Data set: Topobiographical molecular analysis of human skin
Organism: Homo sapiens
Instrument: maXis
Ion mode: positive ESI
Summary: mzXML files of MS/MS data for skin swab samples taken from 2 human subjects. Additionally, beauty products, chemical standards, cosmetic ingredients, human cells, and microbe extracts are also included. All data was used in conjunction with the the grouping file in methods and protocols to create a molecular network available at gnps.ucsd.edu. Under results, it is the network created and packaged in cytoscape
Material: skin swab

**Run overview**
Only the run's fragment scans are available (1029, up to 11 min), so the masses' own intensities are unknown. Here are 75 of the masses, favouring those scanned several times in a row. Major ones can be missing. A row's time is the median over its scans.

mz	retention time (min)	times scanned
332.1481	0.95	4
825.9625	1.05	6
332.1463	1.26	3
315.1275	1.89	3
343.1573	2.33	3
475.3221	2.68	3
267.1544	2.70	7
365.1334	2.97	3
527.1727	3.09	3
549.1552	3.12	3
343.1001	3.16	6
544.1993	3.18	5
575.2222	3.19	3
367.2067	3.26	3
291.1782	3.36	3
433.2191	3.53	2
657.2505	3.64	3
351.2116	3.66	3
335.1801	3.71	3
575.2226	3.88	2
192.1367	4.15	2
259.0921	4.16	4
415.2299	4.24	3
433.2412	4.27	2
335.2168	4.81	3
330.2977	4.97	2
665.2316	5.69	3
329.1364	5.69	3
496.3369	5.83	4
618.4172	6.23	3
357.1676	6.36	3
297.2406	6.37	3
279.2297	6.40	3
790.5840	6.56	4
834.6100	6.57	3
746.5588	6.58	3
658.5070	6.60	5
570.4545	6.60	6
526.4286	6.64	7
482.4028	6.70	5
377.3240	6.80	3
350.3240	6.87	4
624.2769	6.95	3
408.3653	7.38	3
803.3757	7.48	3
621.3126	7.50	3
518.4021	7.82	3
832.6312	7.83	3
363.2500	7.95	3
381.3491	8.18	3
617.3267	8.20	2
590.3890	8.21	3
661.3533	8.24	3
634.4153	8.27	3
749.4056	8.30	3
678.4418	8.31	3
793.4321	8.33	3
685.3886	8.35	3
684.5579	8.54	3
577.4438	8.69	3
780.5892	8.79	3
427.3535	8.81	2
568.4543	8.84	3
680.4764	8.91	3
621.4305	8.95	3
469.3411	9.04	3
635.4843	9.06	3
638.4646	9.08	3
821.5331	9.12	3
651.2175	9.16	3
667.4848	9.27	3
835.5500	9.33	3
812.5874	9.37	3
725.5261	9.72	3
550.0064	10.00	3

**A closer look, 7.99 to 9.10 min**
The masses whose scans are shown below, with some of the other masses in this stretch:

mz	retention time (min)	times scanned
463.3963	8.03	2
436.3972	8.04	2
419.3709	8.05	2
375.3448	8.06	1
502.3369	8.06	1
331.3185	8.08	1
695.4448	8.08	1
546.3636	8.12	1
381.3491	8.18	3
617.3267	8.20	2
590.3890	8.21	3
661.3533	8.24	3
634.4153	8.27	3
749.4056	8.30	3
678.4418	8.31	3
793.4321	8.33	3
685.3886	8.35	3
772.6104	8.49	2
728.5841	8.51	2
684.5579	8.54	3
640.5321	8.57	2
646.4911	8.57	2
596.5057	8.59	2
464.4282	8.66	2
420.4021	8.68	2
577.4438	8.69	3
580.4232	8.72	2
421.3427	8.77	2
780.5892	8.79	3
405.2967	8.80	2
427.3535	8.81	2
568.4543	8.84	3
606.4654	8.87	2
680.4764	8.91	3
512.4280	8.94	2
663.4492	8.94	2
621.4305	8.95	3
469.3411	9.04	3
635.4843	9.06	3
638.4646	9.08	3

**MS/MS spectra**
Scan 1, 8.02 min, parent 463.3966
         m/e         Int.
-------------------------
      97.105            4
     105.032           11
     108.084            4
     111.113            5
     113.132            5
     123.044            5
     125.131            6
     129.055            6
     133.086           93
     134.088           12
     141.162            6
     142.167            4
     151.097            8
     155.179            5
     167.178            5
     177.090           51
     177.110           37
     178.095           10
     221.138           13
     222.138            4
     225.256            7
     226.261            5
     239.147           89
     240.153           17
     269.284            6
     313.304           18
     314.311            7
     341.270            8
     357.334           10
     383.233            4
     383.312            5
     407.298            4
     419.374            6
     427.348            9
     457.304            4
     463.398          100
Ion formula probably C26H55O6+. A better scan would help confirm this. (p = 0.64).
Peaks: 463.398 = precursor; 419.374 = C24H51O5+ (C2H4O lost); 383.312 = C23H43O4+; 357.334 = C22H45O3+; 269.284 = C18H37O+; 239.147 = C10H23O6+; 225.256 = C16H33+; 167.178 = C12H23+; 155.179 = C11H23+; 151.097 = C6H15O4+; 141.162 = C10H21+; 129.055 = C6H9O3+; 125.131 = C9H17+; 123.044 = C7H7O2+; 113.132 = C8H17+; 105.032 = C7H5O+
Ranked candidates for C26H54O6 [M+H]+: 2-[2-[2-[2-(2-hexadecoxyethoxy)ethoxy]ethoxy]ethoxy]ethanol, CCCCCCCCCCCCCCCCOCCOCCOCCOCCOCCO 20%; none of these 80%

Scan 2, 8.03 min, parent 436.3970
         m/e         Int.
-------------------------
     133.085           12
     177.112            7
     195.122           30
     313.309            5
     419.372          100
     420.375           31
[M+NH4]+ of C24H50O5; a weak lead is 2-[2-[2-(2-hexadecoxyethoxy)ethoxy]ethoxy]ethanol, CCCCCCCCCCCCCCCCOCCOCCOCCOCCO or something close to it. (p = 0.55).
Peaks: 419.372 = C24H51O5+ (NH3 lost); 195.122 = C8H19O5+

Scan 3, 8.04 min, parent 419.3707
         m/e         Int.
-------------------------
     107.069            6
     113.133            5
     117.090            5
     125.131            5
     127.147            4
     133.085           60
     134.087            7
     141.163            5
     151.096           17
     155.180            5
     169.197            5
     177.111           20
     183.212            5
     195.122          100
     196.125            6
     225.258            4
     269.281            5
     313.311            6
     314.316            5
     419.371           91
Appears at about the same time as scan 2, and the two masses fit one molecule, C24H50O5, as [M+NH4]+ there and [M+H]+ here. [M+H]+ of C24H50O5; a weak lead is 2-[2-[2-(2-hexadecoxyethoxy)ethoxy]ethoxy]ethanol, CCCCCCCCCCCCCCCCOCCOCCOCCOCCO or something close to it. (p = 0.57).
Peaks: 419.371 = precursor; 313.311 = C20H41O2+; 269.281 = C18H37O+; 225.258 = C16H33+; 195.122 = C8H19O5+; 183.212 = C13H27+; 155.180 = C11H23+; 151.096 = C6H15O4+; 141.163 = C10H21+; 127.147 = C9H19+; 125.131 = C9H17+; 117.090 = C6H13O2+; 113.133 = C8H17+; 107.069 = C4H11O3+

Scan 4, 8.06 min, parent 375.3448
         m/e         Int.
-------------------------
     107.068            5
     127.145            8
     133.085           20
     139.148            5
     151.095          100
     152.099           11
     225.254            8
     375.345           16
[M+H]+ of C22H46O4; a weak lead is 2-[2-(2-hexadecoxyethoxy)ethoxy]ethanol, CCCCCCCCCCCCCCCCOCCOCCOCCO or something close to it. (p = 0.51).
Peaks: 375.345 = precursor; 225.254 = C16H33+; 151.095 = C6H15O4+; 139.148 = C10H19+; 107.068 = C4H11O3+

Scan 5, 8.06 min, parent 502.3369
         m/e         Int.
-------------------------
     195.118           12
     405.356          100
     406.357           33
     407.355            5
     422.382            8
[M+NH4]+ of C23H48O8S; a weak lead is CCCCCCCCCCCCCCCOCCOCCOCCOCCOS(=O)(=O)O or something close to it. (p = 0.65).
Peaks: 405.356 = C23H49O5+ (H3NO3S lost); 195.118 = C12H19S+

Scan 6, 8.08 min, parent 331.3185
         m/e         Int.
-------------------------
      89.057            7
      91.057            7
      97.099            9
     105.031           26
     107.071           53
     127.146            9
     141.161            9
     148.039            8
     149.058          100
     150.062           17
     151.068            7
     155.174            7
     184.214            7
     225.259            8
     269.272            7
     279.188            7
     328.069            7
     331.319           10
Composition C20H43O3+; not identified further. This ion alone may not settle the call. Much of the strong signal is not assigned to this ion.

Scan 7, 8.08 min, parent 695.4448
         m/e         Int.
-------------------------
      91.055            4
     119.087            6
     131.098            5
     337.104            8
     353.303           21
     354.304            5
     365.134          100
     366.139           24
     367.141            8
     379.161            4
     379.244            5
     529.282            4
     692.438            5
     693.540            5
Ion formula probably C37H68KO9+. This ion alone may not settle the call. (p = 0.51).
Peaks: 379.161 = C22H28KO3+; 353.303 = C22H41O3+; 91.055 = C7H7+

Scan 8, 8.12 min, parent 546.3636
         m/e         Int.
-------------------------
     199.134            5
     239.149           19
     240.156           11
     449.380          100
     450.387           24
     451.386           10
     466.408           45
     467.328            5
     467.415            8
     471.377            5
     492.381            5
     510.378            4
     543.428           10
Likely formula C25H52O9S ([M+NH4]+, ion C25H56NO9S+). A better scan would help confirm this. (p = 0.76).
Peaks: 449.380 = C25H53O6+ (H3NO3S lost); 240.156 = C13H22NO3+; 239.149 = C10H23O6+; 199.134 = C11H19O3+
Ranked candidates for C25H52O9S [M+NH4]+: CCCCCCCCCCCCCCCOCCOCCOCCOCCOCCOS(=O)(=O)O 39%; none of these 61%

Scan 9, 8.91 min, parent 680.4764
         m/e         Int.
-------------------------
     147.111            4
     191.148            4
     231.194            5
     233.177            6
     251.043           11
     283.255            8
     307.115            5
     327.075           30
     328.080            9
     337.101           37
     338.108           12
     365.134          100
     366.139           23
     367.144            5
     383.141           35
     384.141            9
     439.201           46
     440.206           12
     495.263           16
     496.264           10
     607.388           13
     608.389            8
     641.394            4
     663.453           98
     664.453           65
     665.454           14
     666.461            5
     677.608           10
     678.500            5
Ion formula probably C42H67NO4P+. (p = 0.87). Class: Organic phosphoric acids and derivatives.
Peaks: 666.461 = C41H65NO4P+ (CH2 lost); 663.453 = C42H64O4P+ (NH3 lost); 608.389 = C37H55NO4P+ (C5H12 lost); 607.388 = C38H56O4P+ (C4H11N lost); 496.264 = C29H39NO4P+; 495.263 = C30H40O4P+; 439.201 = C26H32O4P+; 383.141 = C22H24O4P+; 251.043 = C12H12O4P+

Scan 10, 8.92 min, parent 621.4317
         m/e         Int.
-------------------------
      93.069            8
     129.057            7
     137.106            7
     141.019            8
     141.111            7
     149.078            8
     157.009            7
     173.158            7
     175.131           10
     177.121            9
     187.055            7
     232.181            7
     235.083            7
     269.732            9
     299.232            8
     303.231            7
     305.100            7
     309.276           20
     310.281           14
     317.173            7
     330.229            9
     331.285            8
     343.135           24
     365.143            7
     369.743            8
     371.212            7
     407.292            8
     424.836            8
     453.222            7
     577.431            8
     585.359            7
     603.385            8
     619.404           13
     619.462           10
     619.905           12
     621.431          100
Composition C34H62NaO8+; not identified further. This ion alone may not settle the call.

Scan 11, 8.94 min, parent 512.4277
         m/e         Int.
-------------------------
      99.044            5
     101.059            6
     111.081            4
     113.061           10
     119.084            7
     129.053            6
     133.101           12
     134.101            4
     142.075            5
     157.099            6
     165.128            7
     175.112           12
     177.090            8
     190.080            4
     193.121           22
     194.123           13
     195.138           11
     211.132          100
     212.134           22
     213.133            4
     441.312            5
Ion formula probably C30H58NO5+. (p = 0.57).
Peaks: 211.132 = C12H19O3+; 195.138 = C12H19O2+; 193.121 = C12H17O2+; 177.090 = C11H13O2+; 175.112 = C12H15O+; 165.128 = C11H17O+; 157.099 = C12H13+; 133.101 = C10H13+; 129.053 = C6H9O3+; 119.084 = C9H11+; 113.061 = C6H9O2+; 111.081 = C7H11O+; 101.059 = C5H9O2+; 99.044 = C5H7O2+

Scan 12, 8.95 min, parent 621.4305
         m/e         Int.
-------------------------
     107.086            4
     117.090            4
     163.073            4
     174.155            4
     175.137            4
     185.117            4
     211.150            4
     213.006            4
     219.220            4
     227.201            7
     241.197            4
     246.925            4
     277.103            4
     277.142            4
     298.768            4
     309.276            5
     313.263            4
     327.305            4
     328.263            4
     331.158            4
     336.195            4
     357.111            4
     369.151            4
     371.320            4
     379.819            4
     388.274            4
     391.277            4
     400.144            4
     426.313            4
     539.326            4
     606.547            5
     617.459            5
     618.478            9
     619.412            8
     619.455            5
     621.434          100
Composition C34H62NaO8+; not identified further. This ion alone may not settle the call.

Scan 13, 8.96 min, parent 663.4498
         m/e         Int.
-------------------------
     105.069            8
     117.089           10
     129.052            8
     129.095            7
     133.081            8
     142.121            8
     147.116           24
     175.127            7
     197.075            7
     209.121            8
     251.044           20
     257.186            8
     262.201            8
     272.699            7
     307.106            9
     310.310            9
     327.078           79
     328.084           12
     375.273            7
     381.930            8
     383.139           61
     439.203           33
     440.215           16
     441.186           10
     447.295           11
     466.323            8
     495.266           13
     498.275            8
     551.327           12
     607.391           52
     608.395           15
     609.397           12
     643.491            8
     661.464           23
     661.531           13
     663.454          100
Ion formula probably C42H64O4P+. (p = 0.84). Class: Organic phosphoric acids and derivatives.
Peaks: 663.454 = precursor; 607.391 = C38H56O4P+ (C4H8 lost); 551.327 = C34H48O4P+; 495.266 = C30H40O4P+; 447.295 = C27H44O3P+; 439.203 = C26H32O4P+; 383.139 = C22H24O4P+; 307.106 = C16H20O4P+; 257.186 = C18H25O+; 251.044 = C12H12O4P+; 147.116 = C11H15+; 105.069 = C8H9+
Ranked candidates for C42H63O4P [M+H]+: Tris(2,4-di-tert-butylphenyl)phosphate, CC(C)(C)c1ccc(OP(=O)(Oc2ccc(C(C)(C)C)cc2C(C)(C)C)Oc2ccc(C(C)(C)C)cc2C(C)(C)C)c(C(C)(C)C)c1 15%; none of these 85%

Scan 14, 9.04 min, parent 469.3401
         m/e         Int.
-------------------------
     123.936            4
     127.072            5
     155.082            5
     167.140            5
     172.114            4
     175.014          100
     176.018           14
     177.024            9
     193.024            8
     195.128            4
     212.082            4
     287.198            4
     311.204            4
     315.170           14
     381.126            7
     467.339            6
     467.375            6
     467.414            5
Likely formula C27H49O4P ([M+H]+, ion C27H50O4P+). A better scan would help confirm this. (p = 0.75).
Peaks: 315.170 = C16H28O4P+; 175.014 = C6H8O4P+; 155.082 = C5H16O3P+
Ranked candidates for C27H49O4P [M+H]+: CC(C)CCCCCCCCOP(=O)(OCCCCCCCC(C)C)Oc1ccccc1 (in silico) 9%; CCCCCCCCCCCOP(=O)(OCCCCCCCCCC)Oc1ccccc1 (in silico) 4%; none of these 87%

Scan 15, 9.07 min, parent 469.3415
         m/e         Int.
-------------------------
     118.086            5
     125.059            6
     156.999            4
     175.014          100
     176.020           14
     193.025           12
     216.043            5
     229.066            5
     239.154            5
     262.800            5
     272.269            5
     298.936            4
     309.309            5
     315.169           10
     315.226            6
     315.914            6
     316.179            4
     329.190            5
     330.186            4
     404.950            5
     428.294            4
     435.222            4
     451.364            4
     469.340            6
Likely formula C27H49O4P ([M+H]+, ion C27H50O4P+). (p = 0.76).
Peaks: 469.340 = precursor; 315.169 = C16H28O4P+; 175.014 = C6H8O4P+
Ranked candidates for C27H49O4P [M+H]+: CC(C)CCCCCCCCOP(=O)(OCCCCCCCC(C)C)Oc1ccccc1 (in silico) 13%; CCCCCCCCCCCOP(=O)(OCCCCCCCCCC)Oc1ccccc1 (in silico) 6%; none of these 81%

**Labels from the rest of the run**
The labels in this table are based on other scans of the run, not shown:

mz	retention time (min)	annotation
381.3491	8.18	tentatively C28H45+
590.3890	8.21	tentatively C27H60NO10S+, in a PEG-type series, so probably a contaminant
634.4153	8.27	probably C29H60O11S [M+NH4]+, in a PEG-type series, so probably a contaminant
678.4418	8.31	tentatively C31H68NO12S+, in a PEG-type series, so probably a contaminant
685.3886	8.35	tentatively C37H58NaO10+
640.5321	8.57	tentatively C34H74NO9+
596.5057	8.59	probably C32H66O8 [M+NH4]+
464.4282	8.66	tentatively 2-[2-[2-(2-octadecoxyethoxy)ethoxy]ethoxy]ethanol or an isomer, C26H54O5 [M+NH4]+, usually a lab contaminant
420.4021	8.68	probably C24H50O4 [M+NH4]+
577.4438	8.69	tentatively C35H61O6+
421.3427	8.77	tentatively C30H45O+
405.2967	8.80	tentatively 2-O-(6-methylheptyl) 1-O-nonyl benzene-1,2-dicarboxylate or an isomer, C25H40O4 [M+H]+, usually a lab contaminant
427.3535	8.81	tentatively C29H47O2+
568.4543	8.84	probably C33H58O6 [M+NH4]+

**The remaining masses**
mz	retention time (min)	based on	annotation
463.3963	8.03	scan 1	tentatively C26H55O6+, in a PEG-type series, so probably a contaminant
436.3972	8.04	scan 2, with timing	probably [M+NH4]+ of the molecule that gives 419.3709 (C24H50O5), usually a lab contaminant
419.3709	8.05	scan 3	tentatively 2-[2-[2-(2-hexadecoxyethoxy)ethoxy]ethoxy]ethanol or an isomer, C24H50O5 [M+H]+, usually a lab contaminant
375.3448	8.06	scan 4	tentatively 2-[2-(2-hexadecoxyethoxy)ethoxy]ethanol or an isomer, C22H46O4 [M+H]+, usually a lab contaminant
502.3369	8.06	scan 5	tentatively CCCCCCCCCCCCCCCOCCOCCOCCOCCOS(=O)(=O)O or an isomer, C23H48O8S [M+NH4]+, usually a lab contaminant
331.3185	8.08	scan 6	probably C20H43O3+ (the spectrum may be mixed), in a PEG-type series, so probably a contaminant
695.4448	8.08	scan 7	tentatively C37H68KO9+
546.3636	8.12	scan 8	probably C25H52O9S [M+NH4]+, in a PEG-type series, so probably a contaminant
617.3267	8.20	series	likely an ethoxylated polymer, one of a series 44.026 Da apart in neutral mass
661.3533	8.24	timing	probably [M+2Na-H]+ of the molecule that gives 634.4153 (C29H60O11S), in a PEG-type series, so probably a contaminant
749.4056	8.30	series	likely an ethoxylated polymer, one of a series 44.026 Da apart in neutral mass
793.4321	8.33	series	likely an ethoxylated polymer, one of a series 44.026 Da apart in neutral mass
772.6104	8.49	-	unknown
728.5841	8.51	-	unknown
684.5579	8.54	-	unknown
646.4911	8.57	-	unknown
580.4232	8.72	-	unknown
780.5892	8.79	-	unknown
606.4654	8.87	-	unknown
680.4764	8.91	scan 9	tentatively C42H67NO4P+
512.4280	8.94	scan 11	tentatively C30H58NO5+
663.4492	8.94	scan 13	tentatively C42H64O4P+
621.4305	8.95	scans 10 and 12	probably C34H62NaO8+
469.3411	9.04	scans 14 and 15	probably C27H49O4P [M+H]+
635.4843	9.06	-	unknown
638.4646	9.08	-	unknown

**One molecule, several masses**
- At 8.05 min, 2 masses probably come from one molecule, tentatively 2-[2-[2-(2-hexadecoxyethoxy)ethoxy]ethoxy]ethanol or an isomer (C24H50O5), usually a lab contaminant: 419.3709 [M+H]+ and 436.3972 [M+NH4]+.
- At 8.27 min, 2 masses probably come from one molecule, C29H60O11S, in a PEG-type series, so probably a contaminant: 634.4153 [M+NH4]+ and 661.3533 [M+2Na-H]+.